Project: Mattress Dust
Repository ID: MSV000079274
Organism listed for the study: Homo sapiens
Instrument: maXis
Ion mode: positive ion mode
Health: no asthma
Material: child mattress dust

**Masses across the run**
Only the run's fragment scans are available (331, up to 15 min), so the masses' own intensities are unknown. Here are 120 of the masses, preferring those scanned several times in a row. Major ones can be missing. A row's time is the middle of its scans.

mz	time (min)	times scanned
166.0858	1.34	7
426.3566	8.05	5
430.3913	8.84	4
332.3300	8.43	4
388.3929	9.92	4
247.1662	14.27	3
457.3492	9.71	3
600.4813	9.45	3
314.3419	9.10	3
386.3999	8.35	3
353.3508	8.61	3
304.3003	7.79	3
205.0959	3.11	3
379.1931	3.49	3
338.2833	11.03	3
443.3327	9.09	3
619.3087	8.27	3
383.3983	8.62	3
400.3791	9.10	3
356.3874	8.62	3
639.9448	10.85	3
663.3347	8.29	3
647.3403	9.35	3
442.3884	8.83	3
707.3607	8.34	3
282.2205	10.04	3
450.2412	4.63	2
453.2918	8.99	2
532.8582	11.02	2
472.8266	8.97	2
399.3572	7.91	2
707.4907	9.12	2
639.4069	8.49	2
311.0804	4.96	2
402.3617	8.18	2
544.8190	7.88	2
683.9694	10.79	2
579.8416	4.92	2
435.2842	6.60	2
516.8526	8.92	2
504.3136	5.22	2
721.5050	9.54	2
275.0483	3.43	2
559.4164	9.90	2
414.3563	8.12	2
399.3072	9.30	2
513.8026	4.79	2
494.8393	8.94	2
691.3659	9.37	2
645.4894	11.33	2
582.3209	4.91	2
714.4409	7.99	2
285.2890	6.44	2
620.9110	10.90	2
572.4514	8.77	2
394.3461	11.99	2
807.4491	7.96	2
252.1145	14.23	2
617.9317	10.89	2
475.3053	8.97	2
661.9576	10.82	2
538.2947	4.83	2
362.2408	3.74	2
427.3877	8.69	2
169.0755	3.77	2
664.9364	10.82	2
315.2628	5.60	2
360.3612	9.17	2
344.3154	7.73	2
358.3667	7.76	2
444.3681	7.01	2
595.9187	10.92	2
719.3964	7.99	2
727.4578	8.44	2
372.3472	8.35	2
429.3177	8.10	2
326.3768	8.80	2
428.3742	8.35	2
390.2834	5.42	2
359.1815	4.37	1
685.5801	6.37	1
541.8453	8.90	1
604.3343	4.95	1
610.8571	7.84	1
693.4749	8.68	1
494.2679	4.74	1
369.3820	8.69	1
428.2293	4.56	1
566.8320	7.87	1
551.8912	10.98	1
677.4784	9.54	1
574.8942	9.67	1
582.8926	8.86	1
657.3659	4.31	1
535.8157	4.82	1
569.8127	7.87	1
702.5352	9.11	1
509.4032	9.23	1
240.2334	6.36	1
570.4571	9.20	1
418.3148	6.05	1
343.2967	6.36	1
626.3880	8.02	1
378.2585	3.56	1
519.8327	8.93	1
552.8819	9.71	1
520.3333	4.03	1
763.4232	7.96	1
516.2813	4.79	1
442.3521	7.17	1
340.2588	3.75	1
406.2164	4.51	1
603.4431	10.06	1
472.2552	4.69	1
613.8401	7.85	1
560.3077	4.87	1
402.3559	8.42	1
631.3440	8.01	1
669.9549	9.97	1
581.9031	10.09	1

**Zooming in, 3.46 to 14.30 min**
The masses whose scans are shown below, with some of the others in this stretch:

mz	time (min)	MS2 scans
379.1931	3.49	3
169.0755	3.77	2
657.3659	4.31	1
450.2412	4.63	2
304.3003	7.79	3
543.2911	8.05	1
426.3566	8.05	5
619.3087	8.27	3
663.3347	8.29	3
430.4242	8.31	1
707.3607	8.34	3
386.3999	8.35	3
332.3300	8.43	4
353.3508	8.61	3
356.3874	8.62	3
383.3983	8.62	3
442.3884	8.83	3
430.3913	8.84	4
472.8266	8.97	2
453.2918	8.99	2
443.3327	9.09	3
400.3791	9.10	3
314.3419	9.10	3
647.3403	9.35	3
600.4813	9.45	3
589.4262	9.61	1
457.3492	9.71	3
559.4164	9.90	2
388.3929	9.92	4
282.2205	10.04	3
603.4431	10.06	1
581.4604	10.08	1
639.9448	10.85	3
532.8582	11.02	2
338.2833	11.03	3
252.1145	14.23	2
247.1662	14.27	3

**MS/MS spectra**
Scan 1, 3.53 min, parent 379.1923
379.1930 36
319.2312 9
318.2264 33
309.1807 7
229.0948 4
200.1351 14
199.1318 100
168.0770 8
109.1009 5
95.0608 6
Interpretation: Losses from the precursor: C6H12O6 to 199.1318. Fragments with one fitting formula: 95.0608 C5H7N2+.

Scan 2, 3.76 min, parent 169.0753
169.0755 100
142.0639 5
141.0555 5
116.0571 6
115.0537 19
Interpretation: Tentatively Norharman, c1ccc2c(c1)[nH]c1cnccc12 (C11H8N2, [M+H]+). (p = 0.52).
Fragment ions: 115.0537: C9H7+ (loss of C2H2N2); 142.0639: C10H8N+ (loss of HCN); 169.0755: C11H9N2+ precursor
Ranked candidates for C11H8N2 [M+H]+: 52% Norharman, c1ccc2c(c1)[nH]c1cnccc12; 4% 5-Carboline, c1ccc2c(c1)[nH]c1ccncc12; 44% other

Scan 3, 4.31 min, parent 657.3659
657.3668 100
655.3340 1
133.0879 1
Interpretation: The ion is C28H58NaO15+. This ion alone may not settle the call.

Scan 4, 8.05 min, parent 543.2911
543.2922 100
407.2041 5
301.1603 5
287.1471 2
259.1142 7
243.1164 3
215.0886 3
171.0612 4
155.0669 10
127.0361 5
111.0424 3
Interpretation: Formula candidates: C29H44NaO8+, score 0.11.

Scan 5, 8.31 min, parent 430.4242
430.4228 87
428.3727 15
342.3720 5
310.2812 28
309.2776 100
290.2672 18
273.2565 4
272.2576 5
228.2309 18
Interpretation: Formula candidates: C26H56NO3+, score 0.11.

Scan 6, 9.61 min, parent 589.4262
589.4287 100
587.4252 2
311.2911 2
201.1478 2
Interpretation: Best ion formula, uncertain: C32H61O9+. A better scan would help confirm this. (p = 0.78).
Fragment ions: 201.1478: C11H21O3+; 311.2911: C20H39O2+
Ranked candidates for C32H60O9 [M+H]+: 16% C=C(C)C(=O)OCCOCCOCCOCCOCCOCCOC(=O)CCCCCCCCCCCCCCC; 84% other

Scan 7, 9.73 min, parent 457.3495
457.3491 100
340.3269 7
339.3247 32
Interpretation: Best ion formula, uncertain: C24H50NaO6+. This ion alone may not settle the call. (p = 0.74).
Fragment ions: 339.3247: C22H43O2+; 457.3491: C24H50NaO6+ precursor

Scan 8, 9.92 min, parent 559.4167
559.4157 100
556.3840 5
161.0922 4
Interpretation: Best ion formula, uncertain: C29H60NaO8+. A better scan would help confirm this.

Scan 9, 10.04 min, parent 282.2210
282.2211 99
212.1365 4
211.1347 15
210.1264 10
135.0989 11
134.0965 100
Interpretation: Tentatively N-phenyl-4-(2,4,4-trimethylpentan-2-yl)aniline, CC(C)(C)CC(C)(C)c1ccc(Nc2ccccc2)cc1 (C20H27N, [M+H]+). (p = 0.58). Class: Benzene and substituted derivatives.
Fragment ions: 134.0965: C9H12N+ (loss of C11H16); 210.1264: C15H16N+ (loss of C5H12); 282.2211: C20H28N+ precursor
Ranked candidates for C20H27N [M+H]+: 58% N-phenyl-4-(2,4,4-trimethylpentan-2-yl)aniline, CC(C)(C)CC(C)(C)c1ccc(Nc2ccccc2)cc1; 10% DBDPA, CC(C)(C)c1ccc(Nc2ccc(C(C)(C)C)cc2)cc1; 6% 4-(2-methylheptan-2-yl)-N-phenylaniline, CCCCCC(C)(C)c1ccc(Nc2ccccc2)cc1; 26% other

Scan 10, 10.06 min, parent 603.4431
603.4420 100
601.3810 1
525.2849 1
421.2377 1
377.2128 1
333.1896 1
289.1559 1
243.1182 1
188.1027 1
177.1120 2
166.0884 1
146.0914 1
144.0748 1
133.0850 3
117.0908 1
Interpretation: Ion C31H64NaO9+, likely [M+Na]+ of C31H64O9; structure open. (p = 0.76).
Fragment ions: 117.0908: C6H13O2+; 333.1896: C14H30NaO7+; 377.2128: C16H34NaO8+; 421.2377: C18H38NaO9+ (loss of C13H26); 603.4420: C31H64NaO9+ precursor
Ranked candidates for C31H64O9 [M+Na]+: 28% CCCCCCCCCCCCCCCOCCOCCOCCOCCOCCOCCOCCOCCO; 16% CCCCCCCCCCCCCOCCOCCOCCOCCOCCOCCOCCOCCOCC; 4% CCCCCCCCCCCCOCC(C)OCC(C)OCC(C)OCCOCCOCCOCCOCCO; 52% other

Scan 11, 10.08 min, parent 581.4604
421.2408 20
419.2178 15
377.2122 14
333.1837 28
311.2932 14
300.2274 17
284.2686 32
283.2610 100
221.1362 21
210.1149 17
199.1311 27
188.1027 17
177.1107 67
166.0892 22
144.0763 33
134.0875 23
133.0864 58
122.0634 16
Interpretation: Comes out with scan 10, and the two masses fit one molecule, C31H64O9, as [M+Na]+ there and [M+H]+ here. That would make the ion C31H65O9+.
Fragment ions: 199.1311: C11H19O3+; 283.2610: C18H35O2+; 311.2932: C20H39O2+
Ranked candidates for C31H64O9 [M+H]+: 49% CCCCCCCCCCCCCCCOCCOCCOCCOCCOCCOCCOCCOCCO; 51% other

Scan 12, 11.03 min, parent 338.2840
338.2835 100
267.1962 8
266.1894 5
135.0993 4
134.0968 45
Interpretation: [M+H]+ of C24H35N, probably CC(C)(C)CC(C)(C)c1ccc(Nc2ccc(C(C)(C)C)cc2)cc1. (p = 0.75). Class: Benzene and substituted derivatives.
Fragment ions: 134.0968: C9H12N+; 266.1894: C19H24N+ (piece *C(C)(C)c1ccc(Nc2ccc(C(C)(C)C)cc2)cc1); 338.2835: C24H36N+ precursor
Ranked candidates for C24H35N [M+H]+: 75% CC(C)(C)CC(C)(C)c1ccc(Nc2ccc(C(C)(C)C)cc2)cc1; 25% other

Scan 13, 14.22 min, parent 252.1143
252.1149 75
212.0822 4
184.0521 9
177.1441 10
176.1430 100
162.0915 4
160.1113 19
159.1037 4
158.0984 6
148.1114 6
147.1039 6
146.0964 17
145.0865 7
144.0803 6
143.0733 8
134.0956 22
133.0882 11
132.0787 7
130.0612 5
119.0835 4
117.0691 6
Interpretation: Formula candidates: C14H19ClNO+, score 0.25.

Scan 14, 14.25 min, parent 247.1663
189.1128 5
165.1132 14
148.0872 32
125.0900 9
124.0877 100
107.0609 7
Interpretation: Best ion formula, uncertain: C12H19N6+. (p = 0.74).
Fragment ions: 107.0609: C6H7N2+ (loss of C6H12N4); 124.0877: C6H10N3+ (loss of C6H9N3); 148.0872: C8H10N3+ (loss of C4H9N3); 165.1132: C8H13N4+ (loss of C4H6N2); 189.1128: C10H13N4+ (loss of C2H6N2)

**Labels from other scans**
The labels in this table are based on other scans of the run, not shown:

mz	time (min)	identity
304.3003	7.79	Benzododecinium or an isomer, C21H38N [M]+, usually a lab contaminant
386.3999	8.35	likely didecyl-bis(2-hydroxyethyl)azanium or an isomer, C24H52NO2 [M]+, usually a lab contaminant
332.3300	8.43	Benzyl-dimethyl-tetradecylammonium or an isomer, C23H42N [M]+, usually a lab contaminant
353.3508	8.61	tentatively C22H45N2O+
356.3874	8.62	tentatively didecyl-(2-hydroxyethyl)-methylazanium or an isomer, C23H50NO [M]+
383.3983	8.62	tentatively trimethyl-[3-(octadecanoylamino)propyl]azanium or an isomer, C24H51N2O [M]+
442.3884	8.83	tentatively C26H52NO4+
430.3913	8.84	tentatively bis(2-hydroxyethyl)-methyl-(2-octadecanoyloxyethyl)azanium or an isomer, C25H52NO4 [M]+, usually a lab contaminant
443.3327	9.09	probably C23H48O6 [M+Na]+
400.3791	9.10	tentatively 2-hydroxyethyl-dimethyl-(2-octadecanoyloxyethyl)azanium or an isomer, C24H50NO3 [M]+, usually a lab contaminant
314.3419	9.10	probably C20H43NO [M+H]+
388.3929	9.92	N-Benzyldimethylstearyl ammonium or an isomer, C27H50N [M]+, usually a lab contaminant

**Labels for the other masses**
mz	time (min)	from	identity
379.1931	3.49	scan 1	not assigned
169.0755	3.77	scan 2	tentatively Norharman, C11H8N2 [M+H]+
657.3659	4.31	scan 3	probably C28H58NaO15+
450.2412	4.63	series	probably an ethoxylated polymer, in a series with steps of C2H4O
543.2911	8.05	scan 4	not assigned
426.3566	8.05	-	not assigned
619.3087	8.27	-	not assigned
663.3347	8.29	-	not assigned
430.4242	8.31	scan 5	not assigned
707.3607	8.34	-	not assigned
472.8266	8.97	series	probably an ethoxylated polymer, in a series with steps of C2H4O
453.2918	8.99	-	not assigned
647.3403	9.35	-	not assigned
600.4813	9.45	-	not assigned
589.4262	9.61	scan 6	tentatively C32H61O9+
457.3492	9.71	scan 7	tentatively C24H50NaO6+
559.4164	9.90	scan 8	tentatively C29H60NaO8+
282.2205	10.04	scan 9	tentatively N-phenyl-4-(2,4,4-trimethylpentan-2-yl)aniline, C20H27N [M+H]+, usually a lab contaminant
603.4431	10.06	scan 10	probably C31H64O9 [M+Na]+
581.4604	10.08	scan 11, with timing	probably [M+H]+ of the molecule that gives 603.4431 (C31H64O9)
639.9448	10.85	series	probably an ethoxylated polymer, in a series with steps of C2H4O
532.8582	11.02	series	probably an ethoxylated polymer, in a series with steps of C2H4O
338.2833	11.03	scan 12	likely CC(C)(C)CC(C)(C)c1ccc(Nc2ccc(C(C)(C)C)cc2)cc1, C24H35N [M+H]+, usually a lab contaminant
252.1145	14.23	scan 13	not assigned
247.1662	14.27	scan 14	tentatively C12H19N6+

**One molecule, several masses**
- At 10.06 min, 2 masses probably come from one molecule, C31H64O9: 603.4431 [M+Na]+ and 581.4604 [M+H]+.